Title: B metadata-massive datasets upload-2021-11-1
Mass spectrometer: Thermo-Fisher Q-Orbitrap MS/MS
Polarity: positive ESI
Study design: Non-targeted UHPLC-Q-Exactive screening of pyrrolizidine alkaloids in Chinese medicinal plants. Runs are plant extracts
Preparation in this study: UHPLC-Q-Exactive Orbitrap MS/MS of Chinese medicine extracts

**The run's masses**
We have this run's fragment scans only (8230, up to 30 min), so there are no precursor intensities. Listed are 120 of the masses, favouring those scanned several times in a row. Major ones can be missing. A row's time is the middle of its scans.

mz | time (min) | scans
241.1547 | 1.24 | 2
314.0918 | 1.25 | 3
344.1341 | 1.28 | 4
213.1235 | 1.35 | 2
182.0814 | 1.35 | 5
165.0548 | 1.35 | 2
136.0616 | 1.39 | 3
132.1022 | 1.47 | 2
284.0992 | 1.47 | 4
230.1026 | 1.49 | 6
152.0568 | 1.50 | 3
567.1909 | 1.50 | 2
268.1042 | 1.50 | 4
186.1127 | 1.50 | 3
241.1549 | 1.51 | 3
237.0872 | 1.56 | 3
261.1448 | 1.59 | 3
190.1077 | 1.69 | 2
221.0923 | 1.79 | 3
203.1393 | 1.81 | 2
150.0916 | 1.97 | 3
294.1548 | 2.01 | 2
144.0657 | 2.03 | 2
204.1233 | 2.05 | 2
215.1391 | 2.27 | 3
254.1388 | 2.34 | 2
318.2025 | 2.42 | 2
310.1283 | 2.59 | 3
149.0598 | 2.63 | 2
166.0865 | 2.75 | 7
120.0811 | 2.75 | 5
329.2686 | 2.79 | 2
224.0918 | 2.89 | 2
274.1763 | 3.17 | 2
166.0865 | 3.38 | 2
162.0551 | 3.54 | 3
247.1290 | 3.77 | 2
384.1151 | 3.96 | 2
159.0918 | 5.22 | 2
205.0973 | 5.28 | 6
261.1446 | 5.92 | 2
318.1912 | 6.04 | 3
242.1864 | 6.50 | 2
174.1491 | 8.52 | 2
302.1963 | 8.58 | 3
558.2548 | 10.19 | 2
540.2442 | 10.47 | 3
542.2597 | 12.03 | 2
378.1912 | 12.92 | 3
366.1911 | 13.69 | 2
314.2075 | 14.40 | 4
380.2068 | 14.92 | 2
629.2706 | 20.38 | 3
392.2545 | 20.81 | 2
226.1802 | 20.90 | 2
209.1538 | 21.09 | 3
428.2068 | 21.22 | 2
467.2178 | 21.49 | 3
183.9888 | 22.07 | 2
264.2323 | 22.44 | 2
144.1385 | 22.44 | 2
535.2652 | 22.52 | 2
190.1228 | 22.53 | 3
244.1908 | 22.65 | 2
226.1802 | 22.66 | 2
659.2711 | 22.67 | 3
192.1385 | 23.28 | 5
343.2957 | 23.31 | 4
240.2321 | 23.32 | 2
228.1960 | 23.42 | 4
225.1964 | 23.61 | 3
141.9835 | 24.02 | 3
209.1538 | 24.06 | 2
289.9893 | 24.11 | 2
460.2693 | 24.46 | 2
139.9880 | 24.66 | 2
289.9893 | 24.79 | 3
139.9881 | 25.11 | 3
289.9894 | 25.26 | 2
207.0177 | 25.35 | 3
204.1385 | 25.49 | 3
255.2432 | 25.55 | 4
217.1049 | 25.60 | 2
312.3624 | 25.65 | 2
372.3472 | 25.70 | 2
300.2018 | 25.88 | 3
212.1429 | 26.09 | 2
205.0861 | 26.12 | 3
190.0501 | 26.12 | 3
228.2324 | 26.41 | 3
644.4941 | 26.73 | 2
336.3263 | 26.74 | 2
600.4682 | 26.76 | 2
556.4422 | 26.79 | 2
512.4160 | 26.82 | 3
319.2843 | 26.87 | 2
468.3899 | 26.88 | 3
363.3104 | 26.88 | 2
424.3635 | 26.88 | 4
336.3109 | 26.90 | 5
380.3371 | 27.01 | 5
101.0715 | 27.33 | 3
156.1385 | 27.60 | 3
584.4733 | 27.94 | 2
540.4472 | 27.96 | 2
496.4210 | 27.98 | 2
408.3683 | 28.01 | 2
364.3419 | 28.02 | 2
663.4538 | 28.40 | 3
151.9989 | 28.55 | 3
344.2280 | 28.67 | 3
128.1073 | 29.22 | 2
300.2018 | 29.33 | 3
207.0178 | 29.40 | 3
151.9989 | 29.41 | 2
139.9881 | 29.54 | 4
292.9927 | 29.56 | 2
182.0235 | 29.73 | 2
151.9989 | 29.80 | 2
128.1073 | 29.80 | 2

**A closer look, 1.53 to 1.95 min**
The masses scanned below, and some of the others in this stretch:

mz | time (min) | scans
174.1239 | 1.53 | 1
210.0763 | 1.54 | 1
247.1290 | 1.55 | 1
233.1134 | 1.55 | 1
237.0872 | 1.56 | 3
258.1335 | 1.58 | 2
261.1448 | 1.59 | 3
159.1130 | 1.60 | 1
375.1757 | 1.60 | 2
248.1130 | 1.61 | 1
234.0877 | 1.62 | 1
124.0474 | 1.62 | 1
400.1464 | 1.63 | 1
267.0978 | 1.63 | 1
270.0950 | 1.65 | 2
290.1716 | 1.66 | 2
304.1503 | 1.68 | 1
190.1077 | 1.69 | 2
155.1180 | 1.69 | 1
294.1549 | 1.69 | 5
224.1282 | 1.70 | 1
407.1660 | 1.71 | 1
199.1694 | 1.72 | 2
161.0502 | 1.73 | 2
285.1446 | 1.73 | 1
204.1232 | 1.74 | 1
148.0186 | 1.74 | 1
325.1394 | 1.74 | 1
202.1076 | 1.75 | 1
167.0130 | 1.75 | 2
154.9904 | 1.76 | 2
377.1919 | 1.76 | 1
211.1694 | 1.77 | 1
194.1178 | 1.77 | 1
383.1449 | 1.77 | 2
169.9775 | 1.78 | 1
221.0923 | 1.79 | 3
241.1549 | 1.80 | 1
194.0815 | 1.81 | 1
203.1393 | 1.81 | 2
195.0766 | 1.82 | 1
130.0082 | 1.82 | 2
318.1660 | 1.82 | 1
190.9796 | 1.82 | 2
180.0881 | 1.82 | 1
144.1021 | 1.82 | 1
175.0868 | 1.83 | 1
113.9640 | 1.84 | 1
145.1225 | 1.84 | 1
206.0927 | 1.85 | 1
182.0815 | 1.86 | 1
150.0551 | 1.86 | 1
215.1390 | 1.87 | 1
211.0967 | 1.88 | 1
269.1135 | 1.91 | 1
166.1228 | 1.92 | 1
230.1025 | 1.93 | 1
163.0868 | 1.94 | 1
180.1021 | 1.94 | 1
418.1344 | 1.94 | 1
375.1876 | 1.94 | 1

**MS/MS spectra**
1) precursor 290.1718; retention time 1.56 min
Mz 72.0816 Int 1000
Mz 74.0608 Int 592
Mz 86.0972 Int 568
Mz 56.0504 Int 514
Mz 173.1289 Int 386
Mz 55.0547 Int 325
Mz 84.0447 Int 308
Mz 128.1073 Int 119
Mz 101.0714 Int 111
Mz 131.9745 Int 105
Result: [M+H]+ of C12H23N3O5; a weak lead is Thr-Val-Ala, CC(NC(=O)C(NC(=O)C(N)C(C)O)C(C)C)C(=O)O or something close to it. (p = 0.59).
Peak assignments: 55.0547 = C4H7+; 56.0504 = C3H6N+; 72.0816 = C4H10N+; 74.0608 = C3H8NO+; 84.0447 = C4H6NO+; 86.0972 = C5H12N+; 101.0714 = C4H9N2O+ (C8H15NO4 lost); 128.1073 = C7H14NO+ (C5H10N2O4 lost); 173.1289 = C8H17N2O2+ (C4H7NO3 lost)

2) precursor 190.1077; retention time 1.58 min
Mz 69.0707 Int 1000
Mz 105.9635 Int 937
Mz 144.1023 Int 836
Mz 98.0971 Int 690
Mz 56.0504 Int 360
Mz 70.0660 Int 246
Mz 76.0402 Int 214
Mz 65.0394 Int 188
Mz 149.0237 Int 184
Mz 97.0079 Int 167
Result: Composition C8H16NO4+; not identified further. (p = 1.00). Class: Carboxylic acids and derivatives.
Peak assignments: 56.0504 = C3H6N+ (C5H10O4 lost); 65.0394 = C5H5+; 69.0707 = C5H9+ (C3H7NO4 lost); 70.0660 = C4H8N+ (C4H8O4 lost); 76.0402 = C2H6NO2+ (C6H10O2 lost); 98.0971 = C6H12N+ (C2H4O4 lost); 144.1023 = C7H14NO2+ (CH2O2 lost)

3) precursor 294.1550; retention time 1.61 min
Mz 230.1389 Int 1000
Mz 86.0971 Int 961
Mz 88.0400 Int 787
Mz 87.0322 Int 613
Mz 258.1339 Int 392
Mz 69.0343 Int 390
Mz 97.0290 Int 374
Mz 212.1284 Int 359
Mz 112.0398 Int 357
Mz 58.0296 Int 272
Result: C12H24NO7+; most likely C12H23NO7 as [M+H]+. No structure assigned. (p = 0.95).
Peak assignments: 58.0296 = C2H4NO+; 69.0343 = C4H5O+; 86.0971 = C5H12N+; 88.0400 = C3H6NO2+; 97.0290 = C5H5O2+; 112.0398 = C5H6NO2+; 212.1284 = C11H18NO3+; 230.1389 = C11H20NO4+ (CH2O2 + H2O lost); 258.1339 = C12H20NO5+ (2 H2O lost)
Chance of each structure for C12H23NO7 [M+H]+: CC(C)CC(NC(C=O)C(O)C(O)C(O)CO)C(=O)O 0.15; CCC(C)C(NC(C=O)C(O)C(O)C(O)CO)C(=O)O (in silico) 0.05; something else 0.80

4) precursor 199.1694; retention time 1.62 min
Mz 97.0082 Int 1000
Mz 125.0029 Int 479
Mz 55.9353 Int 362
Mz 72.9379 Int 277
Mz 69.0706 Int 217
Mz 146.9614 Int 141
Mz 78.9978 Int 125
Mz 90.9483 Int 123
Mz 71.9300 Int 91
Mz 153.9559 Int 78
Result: Composition C12H23O2+; not identified further. Another ion of the same compound would help confirm this. Some main peaks are unassigned, so the spectrum may be mixed.

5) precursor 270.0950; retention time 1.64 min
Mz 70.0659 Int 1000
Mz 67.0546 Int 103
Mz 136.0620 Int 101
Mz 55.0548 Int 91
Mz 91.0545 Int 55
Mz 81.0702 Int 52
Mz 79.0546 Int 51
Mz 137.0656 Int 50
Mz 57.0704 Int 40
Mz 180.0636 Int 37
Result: Ion formula probably C10H17NNaO6+. Another ion of the same compound would help confirm this. (p = 0.88).
Peak assignments: 55.0548 = C4H7+; 67.0546 = C5H7+; 70.0659 = C4H8N+; 79.0546 = C6H7+ (C4H10NNaO6 lost); 81.0702 = C6H9+ (C4H8NNaO6 lost); 91.0545 = C7H7+

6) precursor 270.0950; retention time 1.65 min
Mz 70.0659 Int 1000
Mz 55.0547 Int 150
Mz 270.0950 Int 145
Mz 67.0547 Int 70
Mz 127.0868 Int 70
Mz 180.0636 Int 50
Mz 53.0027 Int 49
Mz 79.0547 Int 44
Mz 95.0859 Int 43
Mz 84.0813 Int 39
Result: Composition C10H17NNaO6+; not identified further. Another ion of the same compound would help confirm this. (p = 0.90).
Peak assignments: 53.0027 = C3HO+; 55.0547 = C4H7+; 67.0547 = C5H7+; 70.0659 = C4H8N+; 79.0547 = C6H7+ (C4H10NNaO6 lost); 95.0859 = C7H11+ (C3H6NNaO6 lost); 180.0636 = C7H11NNaO3+ (C3H6O3 lost); 270.0950 = precursor

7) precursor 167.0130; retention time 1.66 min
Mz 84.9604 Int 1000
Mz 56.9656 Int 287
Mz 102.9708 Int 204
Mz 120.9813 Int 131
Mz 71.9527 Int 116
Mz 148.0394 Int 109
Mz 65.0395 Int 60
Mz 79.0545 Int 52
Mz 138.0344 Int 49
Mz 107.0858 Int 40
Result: Likely calcium adduct ion: CaC5H7N2O2+. (p = 0.75)

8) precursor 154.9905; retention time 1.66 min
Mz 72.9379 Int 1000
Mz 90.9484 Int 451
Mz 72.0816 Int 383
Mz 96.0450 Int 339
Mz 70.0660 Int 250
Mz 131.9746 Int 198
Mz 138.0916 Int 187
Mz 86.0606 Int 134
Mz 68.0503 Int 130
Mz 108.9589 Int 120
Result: Likely iron adduct ion: FeC4H7N2O+. This scan alone may not settle the call. (p = 0.95)

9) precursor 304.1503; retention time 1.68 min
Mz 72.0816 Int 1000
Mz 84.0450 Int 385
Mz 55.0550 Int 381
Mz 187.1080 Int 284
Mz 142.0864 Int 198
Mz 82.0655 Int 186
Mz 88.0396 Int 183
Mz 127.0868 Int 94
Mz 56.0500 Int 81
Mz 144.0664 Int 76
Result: C12H22N3O6+; most likely C12H21N3O6 as [M+H]+. No structure assigned. (p = 0.99).
Peak assignments: 55.0550 = C4H7+; 56.0500 = C3H6N+; 72.0816 = C4H10N+; 82.0655 = C5H8N+; 84.0450 = C4H6NO+; 88.0396 = C3H6NO2+; 127.0868 = C6H11N2O+ (C6H11NO5 lost); 142.0864 = C7H12NO2+ (C5H10N2O4 lost); 144.0664 = C6H10NO3+ (C6H12N2O3 lost); 187.1080 = C8H15N2O3+ (C4H7NO3 lost)

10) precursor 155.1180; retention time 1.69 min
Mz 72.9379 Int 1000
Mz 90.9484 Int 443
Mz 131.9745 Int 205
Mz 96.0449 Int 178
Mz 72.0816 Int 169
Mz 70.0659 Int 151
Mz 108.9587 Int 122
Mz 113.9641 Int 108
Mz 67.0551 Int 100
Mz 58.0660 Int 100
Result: Ion formula probably C8H15N2O+. Some main peaks are unassigned, so the spectrum may be mixed.

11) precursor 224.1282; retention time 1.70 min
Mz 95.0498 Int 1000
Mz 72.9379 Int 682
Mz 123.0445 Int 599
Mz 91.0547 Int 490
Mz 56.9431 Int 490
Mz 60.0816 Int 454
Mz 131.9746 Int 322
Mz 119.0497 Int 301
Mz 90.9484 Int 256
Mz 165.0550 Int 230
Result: Composition C12H18NO3+; not identified further. (p = 0.97).
Peak assignments: 60.0816 = C3H10N+ (C9H8O3 lost); 91.0547 = C7H7+ (C5H11NO3 lost); 95.0498 = C6H7O+ (C6H11NO2 lost); 119.0497 = C8H7O+ (C4H11NO2 lost); 123.0445 = C7H7O2+ (C5H11NO lost); 165.0550 = C9H9O3+ (C3H9N lost)

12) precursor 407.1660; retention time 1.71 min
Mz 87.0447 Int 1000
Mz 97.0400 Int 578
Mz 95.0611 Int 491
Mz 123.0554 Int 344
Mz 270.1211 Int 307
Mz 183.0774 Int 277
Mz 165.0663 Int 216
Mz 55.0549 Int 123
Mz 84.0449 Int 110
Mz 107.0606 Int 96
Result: Ion formula probably C16H27N2O10+. (p = 0.73).
Peak assignments: 55.0549 = C4H7+; 84.0449 = C4H6NO+; 87.0447 = C4H7O2+; 95.0611 = C5H7N2+; 97.0400 = C4H5N2O+; 107.0606 = C6H7N2+; 123.0554 = C6H7N2O+; 165.0663 = C8H9N2O2+; 183.0774 = C8H11N2O3+; 270.1211 = C12H18N2O5+•
Chance of each structure for C16H28N2O11 [M+H-H2O]+: NAGOS-2, CC(=O)NC1C(O)OC(CO)C(OC2OC(CO)C(O)C(O)C2NC(C)=O)C1O 0.10; something else 0.90

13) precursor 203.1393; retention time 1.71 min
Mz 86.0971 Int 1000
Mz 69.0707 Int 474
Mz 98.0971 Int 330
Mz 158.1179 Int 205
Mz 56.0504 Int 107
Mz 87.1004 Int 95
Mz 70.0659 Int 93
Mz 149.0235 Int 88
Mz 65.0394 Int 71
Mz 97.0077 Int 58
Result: C9H19N2O3+; most likely C9H18N2O3 as [M+H]+. No structure assigned. (p = 0.84).
Peak assignments: 56.0504 = C3H6N+ (C6H13NO3 lost); 65.0394 = C5H5+; 69.0707 = C5H9+ (C4H10N2O3 lost); 70.0659 = C4H8N+ (C5H11NO3 lost); 86.0971 = C5H12N+ (C4H7NO3 lost); 98.0971 = C6H12N+ (C3H7NO3 lost); 158.1179 = C8H16NO2+ (CH3NO lost)

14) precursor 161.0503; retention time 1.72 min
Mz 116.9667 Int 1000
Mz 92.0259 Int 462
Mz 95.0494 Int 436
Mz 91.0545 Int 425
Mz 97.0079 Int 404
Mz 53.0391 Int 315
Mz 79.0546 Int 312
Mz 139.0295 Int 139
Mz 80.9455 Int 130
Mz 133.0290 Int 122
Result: Formula: undetermined. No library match.

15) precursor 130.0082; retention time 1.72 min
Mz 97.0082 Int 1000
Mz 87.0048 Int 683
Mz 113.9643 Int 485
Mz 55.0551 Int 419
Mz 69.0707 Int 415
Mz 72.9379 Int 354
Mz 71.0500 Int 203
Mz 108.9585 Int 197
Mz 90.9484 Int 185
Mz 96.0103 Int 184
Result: Formula: undetermined. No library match.

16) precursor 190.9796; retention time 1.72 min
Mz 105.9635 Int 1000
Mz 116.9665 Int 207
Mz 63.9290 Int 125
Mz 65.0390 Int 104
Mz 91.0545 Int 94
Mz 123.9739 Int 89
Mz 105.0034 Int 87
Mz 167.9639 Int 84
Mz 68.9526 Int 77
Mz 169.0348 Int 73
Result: Likely calcium adduct ion: CaC3H7N2O3S+. (p = 0.53)

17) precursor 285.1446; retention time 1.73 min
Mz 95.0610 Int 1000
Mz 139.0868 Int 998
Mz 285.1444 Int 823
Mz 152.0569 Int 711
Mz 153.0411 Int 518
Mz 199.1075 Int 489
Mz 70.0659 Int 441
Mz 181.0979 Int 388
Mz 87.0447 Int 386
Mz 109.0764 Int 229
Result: Losses from the precursor: C6H10O4 to 139.0868. Low-mass fragments fit 139.0868 C7H11N2O+, 109.0764 C6H9N2+, 95.0610 C5H7N2+, 87.0447 C4H7O2+. Formula: undetermined. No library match.

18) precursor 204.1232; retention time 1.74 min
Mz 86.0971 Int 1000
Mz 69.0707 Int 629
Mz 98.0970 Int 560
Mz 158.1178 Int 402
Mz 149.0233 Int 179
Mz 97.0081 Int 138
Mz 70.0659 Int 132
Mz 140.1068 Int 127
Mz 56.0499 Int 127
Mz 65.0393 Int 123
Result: Composition C9H18NO4+; not identified further. (p = 1.00). Class: Carboxylic acids and derivatives.
Peak assignments: 56.0499 = C3H6N+ (C6H12O4 lost); 65.0393 = C5H5+; 69.0707 = C5H9+ (C4H9NO4 lost); 70.0659 = C4H8N+ (C5H10O4 lost); 86.0971 = C5H12N+ (C4H6O4 lost); 98.0970 = C6H12N+ (C3H6O4 lost); 140.1068 = C8H14NO+ (CH2O2 + H2O lost); 158.1178 = C8H16NO2+ (CH2O2 lost)

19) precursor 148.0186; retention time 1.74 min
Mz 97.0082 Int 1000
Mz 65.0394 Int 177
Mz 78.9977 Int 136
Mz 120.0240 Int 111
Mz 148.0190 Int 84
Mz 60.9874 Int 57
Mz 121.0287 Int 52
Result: Composition C11H2N+; not identified further. Possibly formed in the source.

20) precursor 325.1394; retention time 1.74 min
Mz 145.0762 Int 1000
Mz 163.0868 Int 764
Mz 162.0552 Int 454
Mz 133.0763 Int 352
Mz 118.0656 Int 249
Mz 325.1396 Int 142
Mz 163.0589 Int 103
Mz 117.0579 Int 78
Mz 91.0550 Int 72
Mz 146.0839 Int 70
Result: C15H21N2O6+; most likely C15H20N2O6 as [M+H]+. No structure assigned. (p = 0.94). Class: Organooxygen compounds.
Peak assignments: 91.0550 = C7H7+; 118.0656 = C8H8N+; 133.0763 = C8H9N2+ (C7H12O6 lost); 145.0762 = C9H9N2+ (C6H12O6 lost); 162.0552 = C9H8NO2+ (C6H13NO4 lost); 163.0868 = C9H11N2O+ (C6H10O5 lost); 325.1396 = precursor
Chance of each structure for C15H20N2O6 [M+H]+: Cc1ccc2nc(COC3OC(CO)C(O)C(O)C3O)[nH]c2c1 (in silico) 0.14; something else 0.86

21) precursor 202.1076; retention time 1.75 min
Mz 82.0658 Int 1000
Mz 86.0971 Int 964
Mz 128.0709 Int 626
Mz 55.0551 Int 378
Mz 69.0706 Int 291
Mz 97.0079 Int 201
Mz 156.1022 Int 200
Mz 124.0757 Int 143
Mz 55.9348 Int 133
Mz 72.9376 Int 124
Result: Composition C9H16NO4+; not identified further. (p = 0.99). Class: Carboxylic acids and derivatives.
Peak assignments: 55.0551 = C4H7+ (C5H9NO4 lost); 69.0706 = C5H9+ (C4H7NO4 lost); 82.0658 = C5H8N+ (C4H8O4 lost); 86.0971 = C5H12N+ (C4H4O4 lost); 124.0757 = C7H10NO+ (C2H6O3 lost); 128.0709 = C6H10NO2+ (C3H6O2 lost); 156.1022 = C8H14NO2+ (CH2O2 lost)

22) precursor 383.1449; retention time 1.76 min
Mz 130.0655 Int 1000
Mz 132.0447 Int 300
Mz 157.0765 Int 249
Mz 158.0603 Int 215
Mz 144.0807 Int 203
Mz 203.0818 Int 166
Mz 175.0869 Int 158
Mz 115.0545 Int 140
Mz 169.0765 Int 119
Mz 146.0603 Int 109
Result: C17H23N2O8+; most likely C17H22N2O8 as [M+H]+. No structure assigned. (p = 0.93).
Peak assignments: 115.0545 = C9H7+; 130.0655 = C9H8N+; 132.0447 = C8H6NO+; 144.0807 = C10H10N+; 146.0603 = C9H8NO+; 157.0765 = C10H9N2+; 158.0603 = C10H8NO+; 169.0765 = C11H9N2+; 175.0869 = C10H11N2O+; 203.0818 = C11H11N2O2+ (C6H12O6 lost)
Chance of each structure for C17H22N2O8 [M+H]+: NC(C(=O)O)C(O)c1cn(C2OC(CO)C(O)C(O)C2O)c2ccccc12 (in silico) 0.07; O=C(O)C(Cc1c[nH]c2ccccc12)NC(=O)C(O)C(O)C(O)C(O)CO 0.04; NC(Cc1c(C2(O)OC(CO)C(O)C(O)C2O)[nH]c2ccccc12)C(=O)O 0.03; something else 0.86

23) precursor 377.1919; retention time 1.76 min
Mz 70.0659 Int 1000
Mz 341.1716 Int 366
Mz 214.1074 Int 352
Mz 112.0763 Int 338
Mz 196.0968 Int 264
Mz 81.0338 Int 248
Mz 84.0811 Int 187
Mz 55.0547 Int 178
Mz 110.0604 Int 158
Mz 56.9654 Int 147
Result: Losses from the precursor: 2 H2O to 341.1716. Low-mass fragments fit 112.0763 C6H10NO+, 110.0604 C6H8NO+, 84.0811 C5H10N+, 81.0338 C5H5O+, 55.0547 C4H7+. Formula: undetermined. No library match.

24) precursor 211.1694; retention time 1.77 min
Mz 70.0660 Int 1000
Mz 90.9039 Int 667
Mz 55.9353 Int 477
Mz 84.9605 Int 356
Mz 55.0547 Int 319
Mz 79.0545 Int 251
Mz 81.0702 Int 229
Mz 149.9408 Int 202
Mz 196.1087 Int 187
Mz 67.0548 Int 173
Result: Low-mass fragments fit 81.0702 C6H9+, 79.0545 C6H7+, 67.0548 C5H7+, 55.0547 C4H7+. Formula: undetermined. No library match.

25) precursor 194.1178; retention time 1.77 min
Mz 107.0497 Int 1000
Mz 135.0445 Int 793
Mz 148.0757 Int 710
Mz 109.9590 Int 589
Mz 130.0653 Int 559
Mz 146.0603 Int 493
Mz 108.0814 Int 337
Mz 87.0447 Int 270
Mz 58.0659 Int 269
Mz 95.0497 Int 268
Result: Ion formula probably C11H16NO2+. (p = 0.88).
Peak assignments: 58.0659 = C3H8N+ (C8H8O2 lost); 87.0447 = C4H7O2+ (C7H9N lost); 95.0497 = C6H7O+ (C5H9NO lost); 107.0497 = C7H7O+ (C4H9NO lost); 108.0814 = C7H10N+ (C4H6O2 lost); 130.0653 = C9H8N+; 135.0445 = C8H7O2+ (C3H9N lost); 146.0603 = C9H8NO+; 148.0757 = C9H10NO+ (C2H6O lost)

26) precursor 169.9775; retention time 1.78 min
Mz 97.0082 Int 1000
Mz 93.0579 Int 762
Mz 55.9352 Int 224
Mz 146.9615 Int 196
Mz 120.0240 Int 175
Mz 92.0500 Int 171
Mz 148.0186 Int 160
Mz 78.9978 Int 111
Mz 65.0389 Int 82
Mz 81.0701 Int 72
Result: Formula: undetermined. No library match.

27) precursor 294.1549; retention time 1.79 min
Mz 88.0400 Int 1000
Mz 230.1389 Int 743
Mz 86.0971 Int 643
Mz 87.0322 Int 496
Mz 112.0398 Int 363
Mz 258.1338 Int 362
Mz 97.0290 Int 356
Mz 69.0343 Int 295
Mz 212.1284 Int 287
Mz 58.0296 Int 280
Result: C12H24NO7+; most likely C12H23NO7 as [M+H]+. No structure assigned. (p = 0.95).
Peak assignments: 58.0296 = C2H4NO+; 69.0343 = C4H5O+; 86.0971 = C5H12N+; 88.0400 = C3H6NO2+; 97.0290 = C5H5O2+; 112.0398 = C5H6NO2+; 212.1284 = C11H18NO3+; 230.1389 = C11H20NO4+ (CH2O2 + H2O lost); 258.1338 = C12H20NO5+ (2 H2O lost)
Chance of each structure for C12H23NO7 [M+H]+: CC(C)CC(NC(C=O)C(O)C(O)C(O)CO)C(=O)O 0.15; CCC(C)C(NC(C=O)C(O)C(O)C(O)CO)C(=O)O (in silico) 0.05; something else 0.80

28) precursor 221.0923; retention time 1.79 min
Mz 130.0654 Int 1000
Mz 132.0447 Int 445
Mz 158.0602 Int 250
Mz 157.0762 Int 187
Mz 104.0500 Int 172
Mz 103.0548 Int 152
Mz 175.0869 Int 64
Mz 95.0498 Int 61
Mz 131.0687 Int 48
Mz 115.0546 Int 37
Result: C11H13N2O3+; most likely C11H12N2O3 as [M+H]+. No structure assigned. (p = 0.98). Class: Indoles and derivatives.
Peak assignments: 95.0498 = C6H7O+ (C5H6N2O2 lost); 103.0548 = C8H7+ (C3H6N2O3 lost); 104.0500 = C7H6N+ (C4H7NO3 lost); 130.0654 = C9H8N+ (C2H5NO3 lost); 132.0447 = C8H6NO+ (C3H7NO2 lost); 157.0762 = C10H9N2+ (CH2O2 + H2O lost); 158.0602 = C10H8NO+ (CH5NO2 lost); 175.0869 = C10H11N2O+ (CH2O2 lost)
Chance of each structure for C11H12N2O3 [M+H]+: Oxindolylalanine, NC(CC1C(=O)Nc2ccccc21)C(=O)O 0.39; 2-amino-3-(3-hydroxyindol-3-yl)propanoic acid, NC(CC1(O)C=Nc2ccccc21)C(=O)O 0.05; 2-(3-amino-2-oxo-3,4-dihydro-1H-quinolin-4-yl)acetic acid, NC1C(=O)Nc2ccccc2C1CC(=O)O 0.04; NC1CC2(O)C(O)c3ccccc3N2C1=O (in silico) 0.03; something else 0.49

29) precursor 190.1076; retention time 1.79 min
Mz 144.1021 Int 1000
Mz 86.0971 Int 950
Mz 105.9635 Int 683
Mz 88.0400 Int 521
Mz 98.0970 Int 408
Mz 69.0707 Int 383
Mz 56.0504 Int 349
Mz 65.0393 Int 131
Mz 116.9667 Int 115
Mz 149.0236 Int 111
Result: Composition C8H16NO4+; not identified further. (p = 1.00). Class: Carboxylic acids and derivatives.
Peak assignments: 56.0504 = C3H6N+ (C5H10O4 lost); 65.0393 = C5H5+; 69.0707 = C5H9+ (C3H7NO4 lost); 86.0971 = C5H12N+ (C3H4O4 lost); 88.0400 = C3H6NO2+ (C5H10O2 lost); 98.0970 = C6H12N+ (C2H4O4 lost); 144.1021 = C7H14NO2+ (CH2O2 lost)

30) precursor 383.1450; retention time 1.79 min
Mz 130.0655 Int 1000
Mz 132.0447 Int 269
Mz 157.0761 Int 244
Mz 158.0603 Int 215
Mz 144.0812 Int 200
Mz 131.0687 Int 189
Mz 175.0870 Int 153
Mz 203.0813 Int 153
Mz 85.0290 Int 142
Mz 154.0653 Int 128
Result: C17H23N2O8+; most likely C17H22N2O8 as [M+H]+. No structure assigned. (p = 0.93).
Peak assignments: 85.0290 = C4H5O2+; 130.0655 = C9H8N+; 132.0447 = C8H6NO+; 144.0812 = C10H10N+; 154.0653 = C11H8N+; 157.0761 = C10H9N2+; 158.0603 = C10H8NO+; 175.0870 = C10H11N2O+; 203.0813 = C11H11N2O2+ (C6H12O6 lost)
Chance of each structure for C17H22N2O8 [M+H]+: NC(C(=O)O)C(O)c1cn(C2OC(CO)C(O)C(O)C2O)c2ccccc12 (in silico) 0.07; O=C(O)C(Cc1c[nH]c2ccccc12)NC(=O)C(O)C(O)C(O)C(O)CO 0.04; NC(Cc1c(C2(O)OC(CO)C(O)C(O)C2O)[nH]c2ccccc12)C(=O)O 0.03; something else 0.86

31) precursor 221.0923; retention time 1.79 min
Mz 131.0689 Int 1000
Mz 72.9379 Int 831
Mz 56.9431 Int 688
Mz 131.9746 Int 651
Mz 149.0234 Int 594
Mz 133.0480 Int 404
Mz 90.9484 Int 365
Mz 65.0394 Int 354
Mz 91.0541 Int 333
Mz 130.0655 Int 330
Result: Composition C11H13N2O3+; not identified further. This scan alone may not settle the call.

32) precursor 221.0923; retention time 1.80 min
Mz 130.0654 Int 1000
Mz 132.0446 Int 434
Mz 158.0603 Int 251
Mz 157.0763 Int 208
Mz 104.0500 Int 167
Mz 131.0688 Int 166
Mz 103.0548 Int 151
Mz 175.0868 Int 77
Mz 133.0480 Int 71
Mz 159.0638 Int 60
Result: C11H13N2O3+; most likely C11H12N2O3 as [M+H]+. No structure assigned. (p = 0.98). Class: Indoles and derivatives.
Peak assignments: 103.0548 = C8H7+ (C3H6N2O3 lost); 104.0500 = C7H6N+ (C4H7NO3 lost); 130.0654 = C9H8N+ (C2H5NO3 lost); 132.0446 = C8H6NO+ (C3H7NO2 lost); 157.0763 = C10H9N2+ (CH2O2 + H2O lost); 158.0603 = C10H8NO+ (CH5NO2 lost); 175.0868 = C10H11N2O+ (CH2O2 lost)
Chance of each structure for C11H12N2O3 [M+H]+: Oxindolylalanine, NC(CC1C(=O)Nc2ccccc21)C(=O)O 0.39; 2-amino-3-(3-hydroxyindol-3-yl)propanoic acid, NC(CC1(O)C=Nc2ccccc21)C(=O)O 0.05; 2-(3-amino-2-oxo-3,4-dihydro-1H-quinolin-4-yl)acetic acid, NC1C(=O)Nc2ccccc2C1CC(=O)O 0.04; NC1CC2(O)C(O)c3ccccc3N2C1=O (in silico) 0.03; something else 0.49

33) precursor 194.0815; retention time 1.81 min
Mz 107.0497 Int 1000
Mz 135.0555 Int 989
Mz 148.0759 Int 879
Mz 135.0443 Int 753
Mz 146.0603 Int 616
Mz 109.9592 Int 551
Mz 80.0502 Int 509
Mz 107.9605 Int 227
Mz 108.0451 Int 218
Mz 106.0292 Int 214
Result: Composition C10H12NO3+; not identified further. This scan alone may not settle the call. (p = 0.93).
Peak assignments: 80.0502 = C5H6N+ (C5H6O3 lost); 106.0292 = C6H4NO+ (C4H8O2 lost); 107.0497 = C7H7O+ (C3H5NO2 lost); 108.0451 = C6H6NO+ (C4H6O2 lost); 135.0443 = C8H7O2+ (C2H5NO lost); 146.0603 = C9H8NO+ (CH4O2 lost); 148.0759 = C9H10NO+ (CH2O2 lost)

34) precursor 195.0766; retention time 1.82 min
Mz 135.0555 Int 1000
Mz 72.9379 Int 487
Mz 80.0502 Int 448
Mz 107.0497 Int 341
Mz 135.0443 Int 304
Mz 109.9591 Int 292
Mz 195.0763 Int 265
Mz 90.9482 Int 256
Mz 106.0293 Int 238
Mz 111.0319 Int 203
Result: C9H11N2O3+; most likely C9H10N2O3 as [M+H]+. No structure assigned. (p = 0.98).
Peak assignments: 80.0502 = C5H6N+ (C4H5NO3 lost); 106.0293 = C6H4NO+ (C3H7NO2 lost); 107.0497 = C7H7O+ (C2H4N2O2 lost); 111.0319 = C5H5NO2+•; 135.0443 = C8H7O2+ (CH4N2O lost); 135.0555 = C7H7N2O+ (C2H4O2 lost); 195.0763 = precursor
Chance of each structure for C9H10N2O3 [M+H]+: 3-(pyridine-3-carbonylamino)propanoic acid, O=C(O)CCNC(=O)c1cccnc1 (in silico) 0.23; something else 0.77

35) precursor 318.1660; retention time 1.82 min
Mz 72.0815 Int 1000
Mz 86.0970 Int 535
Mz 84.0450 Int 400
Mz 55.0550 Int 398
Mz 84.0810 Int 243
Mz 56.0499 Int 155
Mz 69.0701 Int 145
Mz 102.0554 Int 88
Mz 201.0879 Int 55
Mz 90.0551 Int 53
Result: C13H24N3O6+; most likely C13H23N3O6 as [M+H]+. No structure assigned. (p = 0.95).
Peak assignments: 55.0550 = C4H7+; 56.0499 = C3H6N+; 69.0701 = C5H9+; 72.0815 = C4H10N+; 84.0450 = C4H6NO+; 84.0810 = C5H10N+; 86.0970 = C5H12N+; 90.0551 = C3H8NO2+; 102.0554 = C4H8NO2+; 201.0879 = C8H13N2O4+ (C5H11NO2 lost)

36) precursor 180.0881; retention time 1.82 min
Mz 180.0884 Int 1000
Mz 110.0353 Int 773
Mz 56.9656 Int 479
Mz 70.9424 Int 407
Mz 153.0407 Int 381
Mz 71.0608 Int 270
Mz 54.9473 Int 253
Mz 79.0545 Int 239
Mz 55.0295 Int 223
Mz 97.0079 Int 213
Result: C7H10N5O+; most likely C7H9N5O as [M+H]+. No structure assigned.

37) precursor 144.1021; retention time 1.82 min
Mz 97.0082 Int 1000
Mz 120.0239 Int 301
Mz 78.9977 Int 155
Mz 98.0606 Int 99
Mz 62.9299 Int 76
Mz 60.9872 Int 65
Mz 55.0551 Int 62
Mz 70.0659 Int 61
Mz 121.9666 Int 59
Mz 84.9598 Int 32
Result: Ion formula probably C7H14NO2+. Some main peaks are unassigned, so the spectrum may be mixed.

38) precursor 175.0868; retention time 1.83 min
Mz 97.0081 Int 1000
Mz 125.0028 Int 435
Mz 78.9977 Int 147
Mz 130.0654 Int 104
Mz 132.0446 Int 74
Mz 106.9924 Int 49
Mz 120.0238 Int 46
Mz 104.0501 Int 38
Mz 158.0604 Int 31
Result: Ion formula probably C10H11N2O+.

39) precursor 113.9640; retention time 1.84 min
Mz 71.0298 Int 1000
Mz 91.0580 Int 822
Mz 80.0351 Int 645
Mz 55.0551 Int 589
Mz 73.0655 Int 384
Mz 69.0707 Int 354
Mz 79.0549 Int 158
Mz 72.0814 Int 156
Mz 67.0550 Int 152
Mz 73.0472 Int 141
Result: Formula: undetermined. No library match.

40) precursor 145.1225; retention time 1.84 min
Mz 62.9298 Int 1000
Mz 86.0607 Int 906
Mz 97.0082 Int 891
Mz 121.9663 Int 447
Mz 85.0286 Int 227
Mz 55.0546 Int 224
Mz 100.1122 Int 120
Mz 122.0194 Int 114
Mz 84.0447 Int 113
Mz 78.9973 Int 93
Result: C8H17O2+; most likely C8H16O2 as [M+H]+. No structure assigned. Some main peaks are unassigned, so the spectrum may be mixed.

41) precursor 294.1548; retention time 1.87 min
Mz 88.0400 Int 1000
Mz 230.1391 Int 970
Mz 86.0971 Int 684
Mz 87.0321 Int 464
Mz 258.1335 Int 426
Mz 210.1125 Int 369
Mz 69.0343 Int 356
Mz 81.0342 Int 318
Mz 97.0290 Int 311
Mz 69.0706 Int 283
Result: C12H24NO7+; most likely C12H23NO7 as [M+H]+. No structure assigned. (p = 0.94).
Peak assignments: 69.0343 = C4H5O+; 69.0706 = C5H9+; 81.0342 = C5H5O+; 86.0971 = C5H12N+; 88.0400 = C3H6NO2+; 97.0290 = C5H5O2+; 210.1125 = C11H16NO3+; 230.1391 = C11H20NO4+ (CH2O2 + H2O lost); 258.1335 = C12H20NO5+ (2 H2O lost)
Chance of each structure for C12H23NO7 [M+H]+: CC(C)CC(NC(C=O)C(O)C(O)C(O)CO)C(=O)O 0.15; CCC(C)C(NC(C=O)C(O)C(O)C(O)CO)C(=O)O (in silico) 0.05; something else 0.80

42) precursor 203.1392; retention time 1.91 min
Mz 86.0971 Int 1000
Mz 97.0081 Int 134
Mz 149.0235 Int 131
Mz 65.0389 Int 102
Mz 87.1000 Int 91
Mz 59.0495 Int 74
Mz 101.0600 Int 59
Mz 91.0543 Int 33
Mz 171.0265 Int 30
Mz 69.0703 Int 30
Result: Composition C9H19N2O3+; not identified further. (p = 0.98). Class: Carboxylic acids and derivatives.
Peak assignments: 59.0495 = C3H7O+ (C6H12N2O2 lost); 65.0389 = C5H5+; 86.0971 = C5H12N+ (C4H7NO3 lost); 101.0600 = C5H9O2+ (C4H10N2O lost)
Chance of each structure for C9H18N2O3 [M+H]+: Leu-ala, CC(C)CC(N)C(=O)NC(C)C(=O)O 0.12; Ala-Ile, CCC(C)C(NC(=O)C(C)N)C(=O)O 0.06; 2-(3-aminopropanoylamino)-3-methylpentanoic acid, CCC(C)C(NC(=O)CCN)C(=O)O 0.05; something else 0.77

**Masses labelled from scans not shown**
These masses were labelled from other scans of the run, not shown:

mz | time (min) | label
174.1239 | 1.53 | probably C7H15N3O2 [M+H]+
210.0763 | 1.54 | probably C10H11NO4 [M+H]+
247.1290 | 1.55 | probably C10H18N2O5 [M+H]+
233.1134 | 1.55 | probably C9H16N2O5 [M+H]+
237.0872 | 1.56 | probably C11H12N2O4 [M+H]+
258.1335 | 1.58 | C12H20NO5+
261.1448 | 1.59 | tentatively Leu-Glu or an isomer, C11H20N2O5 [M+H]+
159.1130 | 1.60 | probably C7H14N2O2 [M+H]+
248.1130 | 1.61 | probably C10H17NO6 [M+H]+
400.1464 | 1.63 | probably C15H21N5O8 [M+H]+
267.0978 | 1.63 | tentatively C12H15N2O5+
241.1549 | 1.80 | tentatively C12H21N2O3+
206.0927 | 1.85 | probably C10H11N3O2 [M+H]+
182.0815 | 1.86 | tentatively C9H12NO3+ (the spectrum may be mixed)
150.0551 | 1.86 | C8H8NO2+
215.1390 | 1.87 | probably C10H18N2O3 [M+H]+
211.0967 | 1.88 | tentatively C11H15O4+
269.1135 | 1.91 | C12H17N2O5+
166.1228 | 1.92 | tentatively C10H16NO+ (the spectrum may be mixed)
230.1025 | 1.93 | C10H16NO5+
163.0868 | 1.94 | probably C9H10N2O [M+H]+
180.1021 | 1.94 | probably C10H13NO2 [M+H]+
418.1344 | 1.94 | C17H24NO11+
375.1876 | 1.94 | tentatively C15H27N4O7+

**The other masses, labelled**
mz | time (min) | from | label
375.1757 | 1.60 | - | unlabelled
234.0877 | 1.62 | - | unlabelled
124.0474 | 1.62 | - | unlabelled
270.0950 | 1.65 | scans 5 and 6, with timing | probably [M+Na]+ of the molecule that gives 248.1130 (C10H17NO6)
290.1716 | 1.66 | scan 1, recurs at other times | tentatively Thr-Val-Ala or an isomer, C12H23N3O5 [M+H]+ (perhaps background, or a peak's tail)
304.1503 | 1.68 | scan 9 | probably C12H21N3O6 [M+H]+
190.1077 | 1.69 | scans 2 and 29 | C8H16NO4+
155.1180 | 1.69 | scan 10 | tentatively C8H15N2O+ (the spectrum may be mixed)
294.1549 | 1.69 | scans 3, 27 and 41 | probably C12H23NO7 [M+H]+
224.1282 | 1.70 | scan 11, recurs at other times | C12H18NO3+ (perhaps background, or a peak's tail)
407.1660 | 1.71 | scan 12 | tentatively C16H27N2O10+
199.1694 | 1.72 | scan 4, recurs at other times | probably C12H23O2+ (the spectrum may be mixed) (perhaps background, or a peak's tail)
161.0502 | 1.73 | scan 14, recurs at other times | unlabelled (perhaps background, or a peak's tail)
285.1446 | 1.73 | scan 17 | unlabelled
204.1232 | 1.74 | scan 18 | C9H18NO4+
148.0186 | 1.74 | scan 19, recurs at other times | probably C11H2N+ (perhaps background, or a peak's tail)
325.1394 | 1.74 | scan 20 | probably C15H20N2O6 [M+H]+
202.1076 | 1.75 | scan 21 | C9H16NO4+
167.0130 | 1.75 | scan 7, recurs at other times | probably a calcium adduct ion (perhaps background, or a peak's tail)
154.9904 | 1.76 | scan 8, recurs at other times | probably an iron adduct ion (perhaps background, or a peak's tail)
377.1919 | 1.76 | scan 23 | unlabelled
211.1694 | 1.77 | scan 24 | unlabelled
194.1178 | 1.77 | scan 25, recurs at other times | tentatively C11H16NO2+ (perhaps background, or a peak's tail)
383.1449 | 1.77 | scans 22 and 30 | probably C17H22N2O8 [M+H]+
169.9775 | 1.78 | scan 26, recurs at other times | unlabelled (perhaps background, or a peak's tail)
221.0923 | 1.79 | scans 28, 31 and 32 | probably C11H12N2O3 [M+H]+
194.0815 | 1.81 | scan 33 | probably C10H12NO3+
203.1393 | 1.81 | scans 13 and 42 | probably C9H18N2O3 [M+H]+
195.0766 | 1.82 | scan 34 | probably C9H10N2O3 [M+H]+
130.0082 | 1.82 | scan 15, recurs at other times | unlabelled (perhaps background, or a peak's tail)
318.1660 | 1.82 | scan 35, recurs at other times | probably C13H23N3O6 [M+H]+ (perhaps background, or a peak's tail)
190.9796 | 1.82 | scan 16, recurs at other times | probably a calcium adduct ion (perhaps background, or a peak's tail)
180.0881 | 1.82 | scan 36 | probably C7H9N5O [M+H]+
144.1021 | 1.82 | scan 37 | tentatively C7H14NO2+ (the spectrum may be mixed)
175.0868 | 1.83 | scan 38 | tentatively C10H11N2O+
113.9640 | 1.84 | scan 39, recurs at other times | unlabelled (perhaps background, or a peak's tail)
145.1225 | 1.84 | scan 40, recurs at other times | probably C8H16O2 [M+H]+ (the spectrum may be mixed) (perhaps background, or a peak's tail)

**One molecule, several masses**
- At 1.61 min, 2 masses probably come from one molecule, C10H17NO6: 248.1130 [M+H]+ and 270.0950 [M+Na]+.